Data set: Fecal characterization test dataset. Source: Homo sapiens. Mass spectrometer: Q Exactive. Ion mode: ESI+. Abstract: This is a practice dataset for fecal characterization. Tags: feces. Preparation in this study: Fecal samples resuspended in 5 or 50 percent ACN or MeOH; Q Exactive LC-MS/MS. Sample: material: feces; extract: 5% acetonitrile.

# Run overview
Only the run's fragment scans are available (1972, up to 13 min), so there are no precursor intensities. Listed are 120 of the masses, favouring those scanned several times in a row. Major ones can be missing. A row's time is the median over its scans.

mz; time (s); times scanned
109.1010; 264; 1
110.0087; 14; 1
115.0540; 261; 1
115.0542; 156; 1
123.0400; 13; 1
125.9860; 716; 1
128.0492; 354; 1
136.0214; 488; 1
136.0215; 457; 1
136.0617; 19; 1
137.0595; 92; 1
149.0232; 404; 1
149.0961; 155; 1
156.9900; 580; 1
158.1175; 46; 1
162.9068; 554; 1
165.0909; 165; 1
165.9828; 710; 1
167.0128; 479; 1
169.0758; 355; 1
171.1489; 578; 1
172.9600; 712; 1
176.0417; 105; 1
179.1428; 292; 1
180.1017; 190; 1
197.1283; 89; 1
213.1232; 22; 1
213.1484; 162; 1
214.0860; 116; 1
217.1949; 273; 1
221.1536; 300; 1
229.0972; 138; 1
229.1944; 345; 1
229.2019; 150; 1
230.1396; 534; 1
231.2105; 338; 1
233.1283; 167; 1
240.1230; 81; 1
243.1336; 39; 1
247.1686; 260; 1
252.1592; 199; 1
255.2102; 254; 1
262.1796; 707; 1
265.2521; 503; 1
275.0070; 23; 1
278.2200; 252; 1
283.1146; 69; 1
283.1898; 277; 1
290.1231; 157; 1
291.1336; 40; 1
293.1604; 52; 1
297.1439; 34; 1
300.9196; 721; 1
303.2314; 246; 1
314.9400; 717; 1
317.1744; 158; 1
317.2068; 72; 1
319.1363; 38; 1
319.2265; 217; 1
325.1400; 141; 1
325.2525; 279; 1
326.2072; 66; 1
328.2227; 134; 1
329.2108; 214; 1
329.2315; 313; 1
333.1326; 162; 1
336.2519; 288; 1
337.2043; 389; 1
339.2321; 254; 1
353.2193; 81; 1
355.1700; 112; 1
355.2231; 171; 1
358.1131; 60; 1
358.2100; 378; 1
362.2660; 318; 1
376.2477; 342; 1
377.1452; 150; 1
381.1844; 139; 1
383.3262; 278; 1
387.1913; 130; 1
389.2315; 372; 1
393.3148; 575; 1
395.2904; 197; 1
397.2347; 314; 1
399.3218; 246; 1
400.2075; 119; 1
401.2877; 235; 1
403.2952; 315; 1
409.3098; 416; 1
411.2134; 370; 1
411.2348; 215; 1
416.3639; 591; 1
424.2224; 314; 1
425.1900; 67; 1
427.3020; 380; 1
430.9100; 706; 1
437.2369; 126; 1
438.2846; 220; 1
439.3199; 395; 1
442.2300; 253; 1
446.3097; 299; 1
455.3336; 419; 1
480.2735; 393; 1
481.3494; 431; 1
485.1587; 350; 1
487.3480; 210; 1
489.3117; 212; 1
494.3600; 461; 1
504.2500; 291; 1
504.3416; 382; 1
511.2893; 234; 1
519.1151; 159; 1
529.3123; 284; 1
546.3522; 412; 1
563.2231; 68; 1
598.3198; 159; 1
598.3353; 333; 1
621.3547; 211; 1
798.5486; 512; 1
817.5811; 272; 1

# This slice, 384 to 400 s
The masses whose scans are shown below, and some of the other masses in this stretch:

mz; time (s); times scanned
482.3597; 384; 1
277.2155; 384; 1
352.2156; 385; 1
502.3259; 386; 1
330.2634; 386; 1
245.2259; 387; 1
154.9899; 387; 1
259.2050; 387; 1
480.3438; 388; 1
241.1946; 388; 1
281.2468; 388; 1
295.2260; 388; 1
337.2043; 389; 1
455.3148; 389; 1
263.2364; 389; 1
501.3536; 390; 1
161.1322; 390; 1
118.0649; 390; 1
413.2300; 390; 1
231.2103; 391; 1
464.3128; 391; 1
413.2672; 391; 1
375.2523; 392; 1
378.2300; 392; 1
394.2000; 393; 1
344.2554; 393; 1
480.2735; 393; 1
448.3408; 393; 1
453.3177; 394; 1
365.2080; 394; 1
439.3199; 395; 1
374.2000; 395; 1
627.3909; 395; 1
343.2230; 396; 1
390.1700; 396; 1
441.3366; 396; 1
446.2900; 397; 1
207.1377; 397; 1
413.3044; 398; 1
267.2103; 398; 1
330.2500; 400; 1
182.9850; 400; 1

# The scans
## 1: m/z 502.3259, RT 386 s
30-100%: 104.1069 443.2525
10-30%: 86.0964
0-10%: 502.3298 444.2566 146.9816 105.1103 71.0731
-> Likely formula C24H50NO6P ([M+Na]+, ion C24H50NNaO6P+). Likely class: Glycerophospholipids.
Assigned peaks:
86.0964 C5H12N+
104.1069 C5H14NO+
146.9816 C2H5NaO4P+
443.2525 C21H41NaO6P+ (loss of C3H9N)
502.3298 precursor

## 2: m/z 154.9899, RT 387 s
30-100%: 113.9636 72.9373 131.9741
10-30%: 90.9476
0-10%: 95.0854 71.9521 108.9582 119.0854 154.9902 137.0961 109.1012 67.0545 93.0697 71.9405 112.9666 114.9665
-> Likely inorganic or metal-containing ion.

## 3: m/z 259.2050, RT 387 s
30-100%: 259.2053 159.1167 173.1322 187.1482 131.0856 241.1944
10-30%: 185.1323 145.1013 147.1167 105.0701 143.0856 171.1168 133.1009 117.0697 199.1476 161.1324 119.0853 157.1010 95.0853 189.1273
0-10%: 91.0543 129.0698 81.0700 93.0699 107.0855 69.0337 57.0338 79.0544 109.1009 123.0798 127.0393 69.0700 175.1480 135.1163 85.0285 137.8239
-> The ion is C18H27O+.
Assigned peaks:
57.0338 C3H5O+
69.0337 C4H5O+ (loss of C14H22)
69.0700 C5H9+ (loss of C13H18O)
79.0544 C6H7+ (loss of C12H20O)
81.0700 C6H9+ (loss of C12H18O)
91.0543 C7H7+ (loss of C11H20O)
93.0699 C7H9+ (loss of C11H18O)
95.0853 C7H11+ (loss of C11H16O)
105.0701 C8H9+ (loss of C10H18O)
107.0855 C8H11+ (loss of C10H16O)
109.1009 C8H13+ (loss of C10H14O)
117.0697 C9H9+ (loss of C9H18O)
119.0853 C9H11+ (loss of C9H16O)
123.0798 C8H11O+ (loss of C10H16)
129.0698 C10H9+ (loss of C8H18O)
131.0856 C10H11+ (loss of C8H16O)
133.1009 C10H13+ (loss of C8H14O)
135.1163 C10H15+ (loss of C8H12O)
143.0856 C11H11+ (loss of C7H16O)
145.1013 C11H13+ (loss of C7H14O)
147.1167 C11H15+ (loss of C7H12O)
157.1010 C12H13+ (loss of C6H14O)
159.1167 C12H15+ (loss of C6H12O)
161.1324 C12H17+ (loss of C6H10O)
171.1168 C13H15+ (loss of C5H12O)
173.1322 C13H17+ (loss of C5H10O)
175.1480 C13H19+ (loss of C5H8O)
185.1323 C14H17+ (loss of C4H10O)
187.1482 C14H19+ (loss of C4H8O)
189.1273 C13H17O+ (loss of C5H10)
199.1476 C15H19+ (loss of C3H8O)
241.1944 C18H25+ (loss of H2O)
259.2053 precursor

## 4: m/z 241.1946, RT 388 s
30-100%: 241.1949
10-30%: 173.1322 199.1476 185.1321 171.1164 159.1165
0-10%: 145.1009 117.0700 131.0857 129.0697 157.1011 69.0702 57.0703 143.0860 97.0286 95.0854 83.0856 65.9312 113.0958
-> The ion is C18H25+.
Assigned peaks:
57.0703 C4H9+ (loss of C14H16)
69.0702 C5H9+ (loss of C13H16)
83.0856 C6H11+ (loss of C12H14)
95.0854 C7H11+ (loss of C11H14)
117.0700 C9H9+ (loss of C9H16)
129.0697 C10H9+ (loss of C8H16)
131.0857 C10H11+ (loss of C8H14)
143.0860 C11H11+ (loss of C7H14)
145.1009 C11H13+ (loss of C7H12)
157.1011 C12H13+ (loss of C6H12)
159.1165 C12H15+ (loss of C6H10)
171.1164 C13H15+ (loss of C5H10)
173.1322 C13H17+ (loss of C5H8)
185.1321 C14H17+ (loss of C4H8)
199.1476 C15H19+ (loss of C3H6)
241.1949 precursor

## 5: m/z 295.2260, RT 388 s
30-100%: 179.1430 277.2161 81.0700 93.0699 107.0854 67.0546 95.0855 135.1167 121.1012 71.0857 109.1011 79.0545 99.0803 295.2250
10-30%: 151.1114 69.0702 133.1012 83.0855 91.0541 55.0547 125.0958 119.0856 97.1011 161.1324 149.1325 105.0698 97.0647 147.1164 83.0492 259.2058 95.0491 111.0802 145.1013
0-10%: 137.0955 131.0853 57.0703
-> Likely formula C18H30O3 ([M+H]+, ion C18H31O3+).
Assigned peaks:
55.0547 C4H7+
57.0703 C4H9+
67.0546 C5H7+
69.0702 C5H9+
71.0857 C5H11+
79.0545 C6H7+
81.0700 C6H9+
83.0492 C5H7O+
83.0855 C6H11+
91.0541 C7H7+
93.0699 C7H9+
95.0491 C6H7O+
95.0855 C7H11+
97.0647 C6H9O+ (loss of C12H22O2)
97.1011 C7H13+ (loss of C11H18O3)
99.0803 C6H11O+ (loss of C12H20O2)
105.0698 C8H9+ (loss of C10H22O3)
107.0854 C8H11+ (loss of C10H20O3)
109.1011 C8H13+ (loss of C10H18O3)
111.0802 C7H11O+ (loss of C11H20O2)
119.0856 C9H11+ (loss of C9H20O3)
121.1012 C9H13+ (loss of C9H18O3)
125.0958 C8H13O+ (loss of C10H18O2)
131.0853 C10H11+
133.1012 C10H13+ (loss of C8H18O3)
135.1167 C10H15+ (loss of C8H16O3)
137.0955 C9H13O+ (loss of C9H18O2)
145.1013 C11H13+
147.1164 C11H15+ (loss of C7H16O3)
149.1325 C11H17+ (loss of C7H14O3)
151.1114 C10H15O+ (loss of C8H16O2)
161.1324 C12H17+ (loss of C6H14O3)
179.1430 C12H19O+ (loss of C6H12O2)
259.2058 C18H27O+ (loss of 2 H2O)
277.2161 C18H29O2+ (loss of H2O)
295.2250 precursor

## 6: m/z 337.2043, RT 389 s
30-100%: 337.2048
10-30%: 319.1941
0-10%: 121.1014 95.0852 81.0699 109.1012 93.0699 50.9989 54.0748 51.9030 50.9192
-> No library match. Formula candidates: C19H30ClN2O+ 0.14. Neutral losses: H2O to 319.1941. By mass alone: 121.1014 C9H13+, 109.1012 C8H13+, 95.0852 C7H11+, 93.0699 C7H9+, 81.0699 C6H9+.

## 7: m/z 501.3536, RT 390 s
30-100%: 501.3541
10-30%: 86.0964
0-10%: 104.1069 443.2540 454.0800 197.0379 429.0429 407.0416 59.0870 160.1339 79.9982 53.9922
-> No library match. Formula: undetermined. By mass alone: 104.1069 C5H14NO+, 86.0964 C5H12N+.

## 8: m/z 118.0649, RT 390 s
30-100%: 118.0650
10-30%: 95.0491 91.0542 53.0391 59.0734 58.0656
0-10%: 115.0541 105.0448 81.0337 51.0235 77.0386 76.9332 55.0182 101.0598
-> The ion is C8H8N+.

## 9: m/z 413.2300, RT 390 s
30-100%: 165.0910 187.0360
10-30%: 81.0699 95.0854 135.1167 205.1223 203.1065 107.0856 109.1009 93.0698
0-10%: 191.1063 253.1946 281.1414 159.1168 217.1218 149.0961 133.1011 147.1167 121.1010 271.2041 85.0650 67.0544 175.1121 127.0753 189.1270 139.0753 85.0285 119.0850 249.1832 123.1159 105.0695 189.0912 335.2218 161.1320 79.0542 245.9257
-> Best ion formula, uncertain: C23H34NaO5+.
Assigned peaks:
67.0544 C5H7+
81.0699 C6H9+
85.0650 C5H9O+
93.0698 C7H9+
95.0854 C7H11+
107.0856 C8H11+
109.1009 C8H13+
121.1010 C9H13+
127.0753 C7H11O2+
133.1011 C10H13+
135.1167 C10H15+
139.0753 C8H11O2+
147.1167 C11H15+
149.0961 C10H13O+
159.1168 C12H15+
165.0910 C10H13O2+
175.1121 C12H15O+
187.0360 C9H8NaO3+
189.1270 C13H17O+
191.1063 C12H15O2+
203.1065 C13H15O2+
205.1223 C13H17O2+
217.1218 C14H17O2+ (loss of C9H17NaO3)
253.1946 C19H25+ (loss of C4H9NaO5)
271.2041 C17H28NaO+ (loss of C6H6O4)

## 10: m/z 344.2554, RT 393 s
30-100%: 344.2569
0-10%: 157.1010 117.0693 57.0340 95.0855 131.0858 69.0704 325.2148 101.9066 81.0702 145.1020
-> Best ion formula, uncertain: C20H35NNaO2+. Another ion of the same compound would help confirm this.
Assigned peaks:
57.0340 C3H5O+
69.0704 C5H9+
81.0702 C6H9+
95.0855 C7H11+
117.0693 C9H9+
131.0858 C10H11+
145.1020 C11H13+
157.1010 C12H13+
344.2569 precursor

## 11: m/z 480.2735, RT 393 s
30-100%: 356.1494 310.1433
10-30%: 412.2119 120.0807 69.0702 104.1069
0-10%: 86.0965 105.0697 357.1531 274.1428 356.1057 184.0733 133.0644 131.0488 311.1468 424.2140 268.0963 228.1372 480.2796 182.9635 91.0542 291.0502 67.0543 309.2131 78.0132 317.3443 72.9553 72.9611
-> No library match. Formula candidates: C29H38NO5+ 0.82. The first would be C29H37NO5 as [M+H]+. Assuming C29H38NO5+: assigned ions: 412.2119 C24H30NO5+, 356.1494 C20H22NO5+, 310.1433 C19H20NO3+, 274.1428 C16H20NO3+, 120.0807 C8H10N+, 105.0697 C8H9+, 104.1069 C5H14NO+, 86.0965 C5H12N+, 69.0702 C5H9+. Neutral losses: C5H8 to 412.2119.

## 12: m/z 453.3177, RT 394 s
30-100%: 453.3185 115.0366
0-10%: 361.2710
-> Likely formula C24H46O6 ([M+Na]+, ion C24H46NaO6+).
Assigned peaks:
115.0366 C3H8NaO3+
361.2710 C21H38NaO3+ (loss of C3H8O3)
453.3185 precursor

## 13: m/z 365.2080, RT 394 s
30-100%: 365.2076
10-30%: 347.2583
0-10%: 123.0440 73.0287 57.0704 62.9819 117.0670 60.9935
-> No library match. Formula: undetermined. By mass alone: 123.0440 C7H7O2+, 73.0287 C3H5O2+, 57.0704 C4H9+.

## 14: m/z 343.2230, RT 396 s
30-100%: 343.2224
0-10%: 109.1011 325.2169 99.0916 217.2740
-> Best ion formula, uncertain: C20H32NaO3+. This scan alone may not settle the call.

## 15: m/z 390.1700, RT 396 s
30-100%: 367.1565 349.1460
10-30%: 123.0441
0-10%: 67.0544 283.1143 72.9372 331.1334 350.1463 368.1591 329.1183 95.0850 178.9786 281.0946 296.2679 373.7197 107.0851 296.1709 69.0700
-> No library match. Formula: undetermined. By mass alone: 123.0441 C7H7O2+, 67.0544 C5H7+.

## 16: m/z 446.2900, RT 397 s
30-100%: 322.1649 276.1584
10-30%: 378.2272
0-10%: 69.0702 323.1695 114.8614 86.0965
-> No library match. Formula candidates: C26H40NO5+ 0.83. The first would be C26H39NO5 as [M+H]+. Assuming C26H40NO5+: fragments: 378.2272 C21H32NO5+, 322.1649 C17H24NO5+, 276.1584 C16H22NO3+, 86.0965 C5H12N+, 69.0702 C5H9+. Neutral losses: C5H8 to 378.2272.

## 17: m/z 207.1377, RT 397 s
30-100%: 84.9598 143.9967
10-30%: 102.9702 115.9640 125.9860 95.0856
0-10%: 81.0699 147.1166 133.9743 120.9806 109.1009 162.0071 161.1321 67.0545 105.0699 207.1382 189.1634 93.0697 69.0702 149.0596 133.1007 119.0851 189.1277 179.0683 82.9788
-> The ion is C13H19O2+. This scan alone may not settle the call. Some main peaks are unassigned, so the spectrum may be mixed.

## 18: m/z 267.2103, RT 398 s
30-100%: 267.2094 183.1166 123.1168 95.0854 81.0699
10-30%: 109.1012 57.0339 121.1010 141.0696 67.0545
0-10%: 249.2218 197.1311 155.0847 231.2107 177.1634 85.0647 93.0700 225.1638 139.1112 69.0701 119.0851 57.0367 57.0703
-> The ion is C20H27+.
Assigned peaks:
57.0703 C4H9+
67.0545 C5H7+
69.0701 C5H9+ (loss of C15H18)
81.0699 C6H9+ (loss of C14H18)
93.0700 C7H9+ (loss of C13H18)
95.0854 C7H11+ (loss of C13H16)
109.1012 C8H13+ (loss of C12H14)
119.0851 C9H11+ (loss of C11H16)
121.1010 C9H13+ (loss of C11H14)
123.1168 C9H15+ (loss of C11H12)
141.0696 C11H9+ (loss of C9H18)
155.0847 C12H11+ (loss of C8H16)
177.1634 C13H21+ (loss of C7H6)
183.1166 C14H15+ (loss of C6H12)
225.1638 C17H21+ (loss of C3H6)
267.2094 precursor

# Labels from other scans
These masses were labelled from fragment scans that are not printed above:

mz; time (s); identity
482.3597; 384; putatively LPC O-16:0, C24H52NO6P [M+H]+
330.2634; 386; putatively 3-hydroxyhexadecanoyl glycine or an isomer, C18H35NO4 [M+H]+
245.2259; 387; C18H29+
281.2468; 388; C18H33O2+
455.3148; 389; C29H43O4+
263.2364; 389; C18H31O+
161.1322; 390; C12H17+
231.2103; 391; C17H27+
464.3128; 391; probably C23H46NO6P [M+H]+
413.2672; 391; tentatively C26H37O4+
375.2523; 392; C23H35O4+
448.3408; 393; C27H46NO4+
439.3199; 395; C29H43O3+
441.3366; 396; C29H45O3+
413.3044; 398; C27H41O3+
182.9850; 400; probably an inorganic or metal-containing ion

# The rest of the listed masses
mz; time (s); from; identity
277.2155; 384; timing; probably [M+H-H2O]+ of the molecule that gives 295.2260 (C18H30O3)
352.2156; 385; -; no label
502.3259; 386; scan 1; probably C24H50NO6P [M+Na]+
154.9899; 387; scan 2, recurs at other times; probably an inorganic or metal-containing ion (perhaps background, or a peak's tail)
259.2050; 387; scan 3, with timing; probably [M+H-2H2O]+ of the molecule that gives 295.2260 (C18H30O3)
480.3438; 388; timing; probably [M+H]+ of the molecule that gives 502.3259 (C24H50NO6P)
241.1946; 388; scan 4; C18H25+
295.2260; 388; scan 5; probably C18H30O3 [M+H]+
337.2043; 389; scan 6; no label
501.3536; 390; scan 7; no label
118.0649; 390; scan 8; probably C8H8N+
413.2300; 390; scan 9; tentatively C23H34NaO5+
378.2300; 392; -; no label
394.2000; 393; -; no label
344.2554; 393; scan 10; tentatively C20H35NNaO2+
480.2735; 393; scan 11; no label
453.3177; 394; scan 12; probably C24H46O6 [M+Na]+
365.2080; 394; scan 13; no label
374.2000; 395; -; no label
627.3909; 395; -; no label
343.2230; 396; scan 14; tentatively C20H32NaO3+
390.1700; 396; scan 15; no label
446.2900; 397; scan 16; no label
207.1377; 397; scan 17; probably C13H19O2+ (the spectrum may be mixed)
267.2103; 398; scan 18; C20H27+
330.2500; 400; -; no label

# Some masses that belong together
- At 386 s, 2 masses probably come from one molecule, C24H50NO6P: 502.3259 [M+Na]+ and 480.3438 [M+H]+.
- At 388 s, 3 masses probably come from one molecule, C18H30O3: 295.2260 [M+H]+, 277.2155 [M+H-H2O]+ and 259.2050 [M+H-2H2O]+.